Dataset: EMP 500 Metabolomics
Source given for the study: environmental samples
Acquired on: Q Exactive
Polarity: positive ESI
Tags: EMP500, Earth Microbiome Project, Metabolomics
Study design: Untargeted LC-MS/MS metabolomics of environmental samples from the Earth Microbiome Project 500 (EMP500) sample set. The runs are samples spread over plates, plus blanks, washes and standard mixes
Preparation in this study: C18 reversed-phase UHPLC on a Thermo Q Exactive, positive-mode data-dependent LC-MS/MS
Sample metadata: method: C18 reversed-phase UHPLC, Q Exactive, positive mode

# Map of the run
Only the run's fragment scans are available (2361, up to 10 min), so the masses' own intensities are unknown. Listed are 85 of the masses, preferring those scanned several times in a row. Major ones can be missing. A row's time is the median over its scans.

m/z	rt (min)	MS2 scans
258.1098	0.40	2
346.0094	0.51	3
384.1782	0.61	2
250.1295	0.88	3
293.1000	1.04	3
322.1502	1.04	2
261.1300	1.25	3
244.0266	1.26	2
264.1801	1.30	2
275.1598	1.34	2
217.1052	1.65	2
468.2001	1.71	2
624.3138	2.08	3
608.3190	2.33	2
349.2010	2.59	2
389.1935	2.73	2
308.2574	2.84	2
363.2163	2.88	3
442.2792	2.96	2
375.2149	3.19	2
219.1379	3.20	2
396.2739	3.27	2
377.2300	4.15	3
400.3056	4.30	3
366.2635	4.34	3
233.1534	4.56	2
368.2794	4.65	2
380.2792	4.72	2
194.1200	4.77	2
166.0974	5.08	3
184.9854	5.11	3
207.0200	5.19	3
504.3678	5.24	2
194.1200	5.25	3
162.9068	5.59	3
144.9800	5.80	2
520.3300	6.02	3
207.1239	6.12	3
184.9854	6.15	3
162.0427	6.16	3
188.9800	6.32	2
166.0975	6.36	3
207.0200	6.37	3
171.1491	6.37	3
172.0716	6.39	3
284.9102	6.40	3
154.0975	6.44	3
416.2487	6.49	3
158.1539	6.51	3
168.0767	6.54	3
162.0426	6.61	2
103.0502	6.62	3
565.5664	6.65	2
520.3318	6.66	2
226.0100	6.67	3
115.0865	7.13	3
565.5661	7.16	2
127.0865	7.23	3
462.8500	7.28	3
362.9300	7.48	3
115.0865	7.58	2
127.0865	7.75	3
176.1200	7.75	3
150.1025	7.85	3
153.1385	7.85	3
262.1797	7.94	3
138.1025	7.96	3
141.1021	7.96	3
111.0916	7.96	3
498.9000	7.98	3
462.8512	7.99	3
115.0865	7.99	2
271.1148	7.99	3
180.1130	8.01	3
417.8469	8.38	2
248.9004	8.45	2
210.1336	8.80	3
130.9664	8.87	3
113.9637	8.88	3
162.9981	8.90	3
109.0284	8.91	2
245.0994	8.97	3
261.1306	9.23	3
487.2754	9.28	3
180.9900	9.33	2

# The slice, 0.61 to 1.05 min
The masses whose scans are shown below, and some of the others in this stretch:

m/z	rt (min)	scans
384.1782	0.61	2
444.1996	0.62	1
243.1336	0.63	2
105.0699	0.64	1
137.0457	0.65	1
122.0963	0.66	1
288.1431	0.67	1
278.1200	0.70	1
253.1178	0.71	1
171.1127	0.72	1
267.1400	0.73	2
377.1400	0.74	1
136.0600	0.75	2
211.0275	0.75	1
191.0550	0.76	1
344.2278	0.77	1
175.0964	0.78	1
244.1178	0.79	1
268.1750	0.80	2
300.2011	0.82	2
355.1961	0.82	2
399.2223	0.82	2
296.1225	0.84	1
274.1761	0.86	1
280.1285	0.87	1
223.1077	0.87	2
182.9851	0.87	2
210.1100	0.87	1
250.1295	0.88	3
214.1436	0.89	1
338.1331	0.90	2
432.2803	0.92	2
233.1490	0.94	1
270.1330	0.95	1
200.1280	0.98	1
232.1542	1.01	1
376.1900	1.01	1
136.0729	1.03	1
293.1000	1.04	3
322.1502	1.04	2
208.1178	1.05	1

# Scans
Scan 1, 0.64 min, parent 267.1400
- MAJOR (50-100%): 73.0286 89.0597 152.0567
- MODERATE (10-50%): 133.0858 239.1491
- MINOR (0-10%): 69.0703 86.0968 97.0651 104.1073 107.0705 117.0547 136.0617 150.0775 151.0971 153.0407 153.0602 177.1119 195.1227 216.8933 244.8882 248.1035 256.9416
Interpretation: Low-mass fragments fit 97.0651 C6H9O+, 89.0597 C4H9O2+, 73.0286 C3H5O2+, 69.0703 C5H9+. Commonly read as 89.0597 (polyethylene glycol unit), though other structures fit.

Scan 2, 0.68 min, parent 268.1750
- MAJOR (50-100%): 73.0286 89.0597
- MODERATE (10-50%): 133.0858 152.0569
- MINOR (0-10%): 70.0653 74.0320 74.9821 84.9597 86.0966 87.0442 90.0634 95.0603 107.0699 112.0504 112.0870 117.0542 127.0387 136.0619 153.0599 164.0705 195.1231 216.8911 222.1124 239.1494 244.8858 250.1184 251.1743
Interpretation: C11H26NO6+; most likely C11H22O6 as [M+NH4]+. No structure assigned.
Structure candidates for C11H22O6 [M+NH4]+, most likely first: CCOCCOCCOCCOCCOC=O (in silico), p=0.10; 3-[2-[2-[2-(2-hydroxyethoxy)ethoxy]ethoxy]ethoxy]propanal, O=CCCOCCOCCOCCOCCO, p=0.09; 2-[2-[2-[2-(oxiran-2-ylmethoxy)ethoxy]ethoxy]ethoxy]ethanol, OCCOCCOCCOCCOCC1CO1, p=0.04; none of these, p=0.77
Fragment ions: 73.0286: C3H5O2+; 87.0442: C4H7O2+; 89.0597: C4H9O2+ loss of C7H17NO4; 133.0858: C6H13O3+ loss of C5H13NO3; 195.1231: C8H19O5+ loss of C3H7NO

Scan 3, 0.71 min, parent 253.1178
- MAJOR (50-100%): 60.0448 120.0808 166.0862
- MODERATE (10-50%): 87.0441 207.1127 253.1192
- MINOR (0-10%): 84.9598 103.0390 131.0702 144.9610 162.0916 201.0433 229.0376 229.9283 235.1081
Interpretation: Formula C12H16N2O4, ion [M+H]+. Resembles Ser-phe (C(c1ccccc1)C(NC(=O)C(N)CO)C(=O)O) but not peak for peak; possibly an isomer.
Fragment ions: 60.0448: C2H6NO+ loss of C10H11NO3; 120.0808: C8H10N+ loss of C4H7NO4; 162.0916: C10H12NO+ loss of C2H5NO3; 166.0862: C9H12NO2+ loss of C3H5NO2; 207.1127: C11H15N2O2+ loss of CH2O2; 235.1081: C12H15N2O3+ loss of H2O; 253.1192: C12H17N2O4+ (precursor)

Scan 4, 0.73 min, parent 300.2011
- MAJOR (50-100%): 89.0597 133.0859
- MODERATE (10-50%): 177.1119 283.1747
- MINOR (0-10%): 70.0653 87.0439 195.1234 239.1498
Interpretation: Best structure, with high confidence: Hexaethylene glycol, OCCOCCOCCOCCOCCOCCO (C12H26O7, [M+NH4]+).
Structure candidates for C12H26O7 [M+NH4]+, most likely first: Hexaethylene glycol, OCCOCCOCCOCCOCCOCCO, p=0.94; none of these, p=0.06
Fragment ions: 87.0439: C4H7O2+; 89.0597: C4H9O2+ (piece *CCOCCO); 133.0859: C6H13O3+ (piece *CCOCCOCCO); 239.1498: C10H23O6+ (piece *OCCOCCOCCOCCOCCO); 283.1747: C12H27O7+ loss of NH3

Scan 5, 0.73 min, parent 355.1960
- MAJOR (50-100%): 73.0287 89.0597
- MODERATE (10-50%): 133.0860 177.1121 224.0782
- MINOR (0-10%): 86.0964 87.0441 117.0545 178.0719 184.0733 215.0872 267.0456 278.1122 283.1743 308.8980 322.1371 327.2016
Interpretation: C15H31O9+; most likely C15H30O9 as [M+H]+. No structure assigned.
Structure candidates for C15H30O9 [M+H]+, most likely first: O=COCCOCCOCCOCCOCCOCCOCCO (in silico), p=0.22; none of these, p=0.78
Fragment ions: 73.0287: C3H5O2+; 89.0597: C4H9O2+; 133.0860: C6H13O3+; 177.1121: C8H17O4+ loss of C7H14O5; 283.1743: C12H27O7+ loss of C3H4O2

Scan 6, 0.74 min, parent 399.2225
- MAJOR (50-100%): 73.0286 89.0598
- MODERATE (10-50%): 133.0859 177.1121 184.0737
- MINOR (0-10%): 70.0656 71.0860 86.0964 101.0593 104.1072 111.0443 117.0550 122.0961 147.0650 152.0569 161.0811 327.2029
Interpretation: C17H35O10+; most likely C17H34O10 as [M+H]+. No structure assigned.
Structure candidates for C17H34O10 [M+H]+, most likely first: O=COCCOCCOCCOCCOCCOCCOCCOCCO (in silico), p=0.17; O=C(O)CCOCCOCCOCCOCCOCCOCCOCCO, p=0.15; none of these, p=0.68
Fragment ions: 73.0286: C3H5O2+; 89.0598: C4H9O2+; 133.0859: C6H13O3+; 177.1121: C8H17O4+

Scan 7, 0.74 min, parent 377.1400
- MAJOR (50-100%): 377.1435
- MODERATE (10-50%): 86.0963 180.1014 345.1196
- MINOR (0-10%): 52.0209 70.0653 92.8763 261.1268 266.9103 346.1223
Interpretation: Low-mass fragments fit 86.0963 C5H12N+, 70.0653 C4H8N+. Commonly read as 86.0963 (leucine or isoleucine immonium), though other structures fit.

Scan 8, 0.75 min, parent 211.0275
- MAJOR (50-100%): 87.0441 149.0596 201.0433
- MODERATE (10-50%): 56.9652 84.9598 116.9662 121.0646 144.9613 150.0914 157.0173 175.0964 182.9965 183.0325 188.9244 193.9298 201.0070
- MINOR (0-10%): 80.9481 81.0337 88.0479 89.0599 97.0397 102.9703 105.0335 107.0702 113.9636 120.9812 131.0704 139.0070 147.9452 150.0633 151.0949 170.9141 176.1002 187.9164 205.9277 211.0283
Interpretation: Precursor loses CO to 183.0325, C2H4 to 182.9965. Low-mass fragments fit 131.0704 C6H11O3+, 107.0702 C4H11O3+, 97.0397 C4H5N2O+, 89.0599 C4H9O2+, 87.0441 C4H7O2+, 81.0337 C5H5O+.

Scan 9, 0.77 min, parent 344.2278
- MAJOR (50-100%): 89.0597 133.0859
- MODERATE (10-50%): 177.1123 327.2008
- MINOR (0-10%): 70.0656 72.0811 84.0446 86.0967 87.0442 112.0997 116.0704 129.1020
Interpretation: Best structure, with high confidence: heptaethylene glycol, OCCOCCOCCOCCOCCOCCOCCO (C14H30O8, [M+NH4]+).
Structure candidates for C14H30O8 [M+NH4]+, most likely first: heptaethylene glycol, OCCOCCOCCOCCOCCOCCOCCO, p=0.95; none of these, p=0.05
Fragment ions: 87.0442: C4H7O2+; 89.0597: C4H9O2+ (piece *CCOCCO); 133.0859: C6H13O3+ (piece *CCOCCOCCO); 177.1123: C8H17O4+ (piece *CCOCCOCCOCCO); 327.2008: C14H31O8+ loss of NH3

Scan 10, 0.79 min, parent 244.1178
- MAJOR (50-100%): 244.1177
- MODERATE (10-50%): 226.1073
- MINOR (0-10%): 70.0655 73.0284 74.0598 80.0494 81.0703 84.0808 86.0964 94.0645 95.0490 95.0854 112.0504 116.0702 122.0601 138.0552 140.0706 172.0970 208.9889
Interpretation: Ion formula probably C11H18NO5+.
Fragment ions: 70.0655: C4H8N+ loss of C7H10O5; 73.0284: C3H5O2+ loss of C8H13NO3; 74.0598: C3H8NO+ loss of C8H10O4; 80.0494: C5H6N+ loss of C6H12O5; 81.0703: C6H9+ loss of C5H9NO5; 84.0808: C5H10N+ loss of C6H8O5; 86.0964: C5H12N+ loss of C6H6O5; 94.0645: C6H8N+ loss of C5H10O5; 95.0490: C6H7O+ loss of C5H11NO4; 95.0854: C7H11+ loss of C4H7NO5; 116.0702: C5H10NO2+ loss of C6H8O3; 122.0601: C7H8NO+ loss of C4H10O4; 138.0552: C7H8NO2+ loss of C4H10O3; 140.0706: C7H10NO2+ loss of C4H8O3; 172.0970: C8H14NO3+ loss of C3H4O2; 226.1073: C11H16NO4+ loss of H2O; 244.1177: C11H18NO5+ (precursor)

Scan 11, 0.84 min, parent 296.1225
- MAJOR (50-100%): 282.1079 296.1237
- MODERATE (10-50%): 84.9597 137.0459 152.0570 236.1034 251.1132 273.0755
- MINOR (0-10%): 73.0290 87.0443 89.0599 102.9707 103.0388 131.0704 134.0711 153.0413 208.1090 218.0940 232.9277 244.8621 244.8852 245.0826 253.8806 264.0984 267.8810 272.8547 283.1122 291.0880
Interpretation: Low-mass fragments fit 89.0599 C4H9O2+, 73.0290 C3H5O2+.

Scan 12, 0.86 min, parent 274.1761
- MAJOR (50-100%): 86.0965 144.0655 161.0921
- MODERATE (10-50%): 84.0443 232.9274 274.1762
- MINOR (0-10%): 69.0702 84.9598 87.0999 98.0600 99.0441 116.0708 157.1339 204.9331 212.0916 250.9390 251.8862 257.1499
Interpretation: C12H24N3O4+; most likely C12H23N3O4 as [M+H]+. No structure assigned.
Structure candidates for C12H23N3O4 [M+H]+, most likely first: COC(=O)C(CCC(N)=O)NC(=O)C(N)CC(C)C (in silico), p=0.13; CCC(C)C(N)C(=O)NC(CCC(N)=O)C(=O)OC (in silico), p=0.05; none of these, p=0.82
Fragment ions: 84.0443: C4H6NO+ loss of C8H18N2O3; 86.0965: C5H12N+ loss of C7H12N2O4; 116.0708: C5H10NO2+ loss of C7H14N2O2; 144.0655: C6H10NO3+ loss of C6H14N2O; 157.1339: C8H17N2O+ loss of C4H7NO3; 161.0921: C6H13N2O3+ loss of C6H11NO; 274.1762: C12H24N3O4+ (precursor)

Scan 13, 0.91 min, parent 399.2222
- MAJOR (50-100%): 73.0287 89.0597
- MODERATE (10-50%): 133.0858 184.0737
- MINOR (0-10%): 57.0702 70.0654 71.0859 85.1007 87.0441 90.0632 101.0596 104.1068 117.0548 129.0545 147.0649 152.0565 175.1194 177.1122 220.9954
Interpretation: C17H35O10+; most likely C17H34O10 as [M+H]+. No structure assigned.
Structure candidates for C17H34O10 [M+H]+, most likely first: O=COCCOCCOCCOCCOCCOCCOCCOCCO (in silico), p=0.17; O=C(O)CCOCCOCCOCCOCCOCCOCCOCCO, p=0.15; none of these, p=0.68
Fragment ions: 71.0859: C5H11+; 73.0287: C3H5O2+; 87.0441: C4H7O2+; 89.0597: C4H9O2+; 101.0596: C5H9O2+; 129.0545: C6H9O3+; 133.0858: C6H13O3+; 177.1122: C8H17O4+

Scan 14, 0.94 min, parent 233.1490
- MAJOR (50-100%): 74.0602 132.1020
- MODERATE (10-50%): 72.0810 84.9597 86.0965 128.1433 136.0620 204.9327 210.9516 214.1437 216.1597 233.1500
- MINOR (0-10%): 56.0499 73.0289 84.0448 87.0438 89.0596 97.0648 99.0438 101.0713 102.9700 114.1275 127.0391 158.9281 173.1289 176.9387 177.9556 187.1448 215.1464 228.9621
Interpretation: C10H21N2O4+; most likely C10H20N2O4 as [M+H]+. No structure assigned.
Structure candidates for C10H20N2O4 [M+H]+, most likely first: Threonylleucine, CC(C)CC(NC(=O)C(N)C(C)O)C(=O)O, p=0.17; Thr-Ile, CCC(C)C(NC(=O)C(N)C(C)O)C(=O)O, p=0.08; none of these, p=0.75
Fragment ions: 56.0499: C3H6N+ loss of C7H15NO4; 72.0810: C4H10N+ loss of C6H11NO4; 74.0602: C3H8NO+ loss of C7H13NO3; 84.0448: C4H6NO+ loss of C6H15NO3; 86.0965: C5H12N+ loss of C5H9NO4; 87.0438: C4H7O2+ loss of C6H14N2O2; 99.0438: C5H7O2+ loss of C5H14N2O2; 101.0713: C4H9N2O+ loss of C6H12O3; 114.1275: C7H16N+ loss of C3H5NO4; 127.0391: C6H7O3+; 128.1433: C8H18N+ loss of C2H3NO4; 132.1020: C6H14NO2+ loss of C4H7NO2; 173.1289: C8H17N2O2+ loss of C2H4O2; 187.1448: C9H19N2O2+ loss of CH2O2; 233.1500: C10H21N2O4+ (precursor)

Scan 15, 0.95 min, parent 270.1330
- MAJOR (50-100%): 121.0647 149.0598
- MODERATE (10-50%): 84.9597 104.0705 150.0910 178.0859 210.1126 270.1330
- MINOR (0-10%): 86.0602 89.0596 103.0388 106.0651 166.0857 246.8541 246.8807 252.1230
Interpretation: C13H20NO5+; most likely C13H19NO5 as [M+H]+. No structure assigned. Likely class: Carboxylic acids and derivatives.
Structure candidates for C13H19NO5 [M+H]+, most likely first: COC(=O)C(NCC(O)C(O)CO)c1ccccc1 (in silico), p=0.14; O=C(O)C(Cc1ccccc1)NCC(O)C(O)CO, p=0.04; none of these, p=0.82
Fragment ions: 104.0705: C4H10NO2+ loss of C9H10O3; 106.0651: C7H8N+ loss of C6H12O5; 121.0647: C8H9O+ loss of C5H11NO4; 149.0598: C9H9O2+ loss of C4H11NO3; 150.0910: C9H12NO+ loss of C4H8O4; 166.0857: C9H12NO2+ loss of C4H8O3; 178.0859: C10H12NO2+ loss of C3H8O3; 210.1126: C11H16NO3+ loss of C2H4O2; 252.1230: C13H18NO4+ loss of H2O; 270.1330: C13H20NO5+ (precursor)

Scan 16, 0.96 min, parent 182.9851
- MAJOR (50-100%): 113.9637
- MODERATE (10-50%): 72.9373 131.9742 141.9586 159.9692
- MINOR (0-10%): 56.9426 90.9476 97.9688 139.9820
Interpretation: Likely inorganic or metal-containing ion.

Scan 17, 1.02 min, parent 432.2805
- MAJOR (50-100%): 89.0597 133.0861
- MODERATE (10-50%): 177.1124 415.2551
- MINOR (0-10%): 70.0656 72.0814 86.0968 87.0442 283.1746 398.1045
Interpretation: [M+NH4]+ of C18H38O10, probably Nonaethylene glycol, OCCOCCOCCOCCOCCOCCOCCOCCOCCO.
Structure candidates for C18H38O10 [M+NH4]+, most likely first: Nonaethylene glycol, OCCOCCOCCOCCOCCOCCOCCOCCOCCO, p=0.87; none of these, p=0.13
Fragment ions: 89.0597: C4H9O2+ (piece *CCOCCO); 133.0861: C6H13O3+ (piece *CCOCCOCCO); 177.1124: C8H17O4+ (piece *CCOCCOCCOCCO); 415.2551: C18H39O10+ loss of NH3

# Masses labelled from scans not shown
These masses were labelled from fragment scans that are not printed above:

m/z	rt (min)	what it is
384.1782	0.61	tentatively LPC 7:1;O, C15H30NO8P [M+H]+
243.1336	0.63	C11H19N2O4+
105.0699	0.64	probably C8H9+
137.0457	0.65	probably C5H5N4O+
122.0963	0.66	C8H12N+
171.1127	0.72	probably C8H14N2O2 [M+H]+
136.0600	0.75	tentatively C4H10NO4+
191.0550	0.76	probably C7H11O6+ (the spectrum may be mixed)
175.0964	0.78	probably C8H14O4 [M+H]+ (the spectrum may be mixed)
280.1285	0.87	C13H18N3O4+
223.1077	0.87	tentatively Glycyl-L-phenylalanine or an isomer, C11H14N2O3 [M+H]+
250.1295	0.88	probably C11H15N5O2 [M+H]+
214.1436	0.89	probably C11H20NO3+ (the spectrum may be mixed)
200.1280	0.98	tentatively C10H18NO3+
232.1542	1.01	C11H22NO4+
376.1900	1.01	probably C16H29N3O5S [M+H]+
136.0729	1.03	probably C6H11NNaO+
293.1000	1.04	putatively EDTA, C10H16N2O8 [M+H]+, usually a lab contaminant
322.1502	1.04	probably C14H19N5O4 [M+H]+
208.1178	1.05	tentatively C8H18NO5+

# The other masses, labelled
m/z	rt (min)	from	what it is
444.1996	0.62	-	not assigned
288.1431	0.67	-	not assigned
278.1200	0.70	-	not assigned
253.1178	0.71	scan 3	tentatively Ser-phe or an isomer, C12H16N2O4 [M+H]+
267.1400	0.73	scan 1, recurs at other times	not assigned (perhaps background, or a peak's tail)
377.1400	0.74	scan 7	not assigned
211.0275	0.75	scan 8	not assigned
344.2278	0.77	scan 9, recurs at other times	heptaethylene glycol, C14H30O8 [M+NH4]+, usually a lab contaminant (perhaps background, or a peak's tail)
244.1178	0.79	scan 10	tentatively C11H18NO5+
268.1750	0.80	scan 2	probably C11H22O6 [M+NH4]+
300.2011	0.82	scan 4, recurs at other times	Hexaethylene glycol, C12H26O7 [M+NH4]+, usually a lab contaminant (perhaps background, or a peak's tail)
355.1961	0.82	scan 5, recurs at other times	probably C15H30O9 [M+H]+ (perhaps background, or a peak's tail)
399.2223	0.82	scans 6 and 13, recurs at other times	probably C17H34O10 [M+H]+ (perhaps background, or a peak's tail)
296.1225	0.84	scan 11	not assigned
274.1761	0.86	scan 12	probably C12H23N3O4 [M+H]+
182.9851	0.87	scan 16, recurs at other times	probably an inorganic or metal-containing ion (perhaps background, or a peak's tail)
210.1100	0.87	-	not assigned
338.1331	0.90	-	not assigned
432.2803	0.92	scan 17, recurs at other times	likely Nonaethylene glycol, C18H38O10 [M+NH4]+, usually a lab contaminant (perhaps background, or a peak's tail)
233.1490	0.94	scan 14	probably C10H20N2O4 [M+H]+
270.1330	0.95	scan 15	probably C13H19NO5 [M+H]+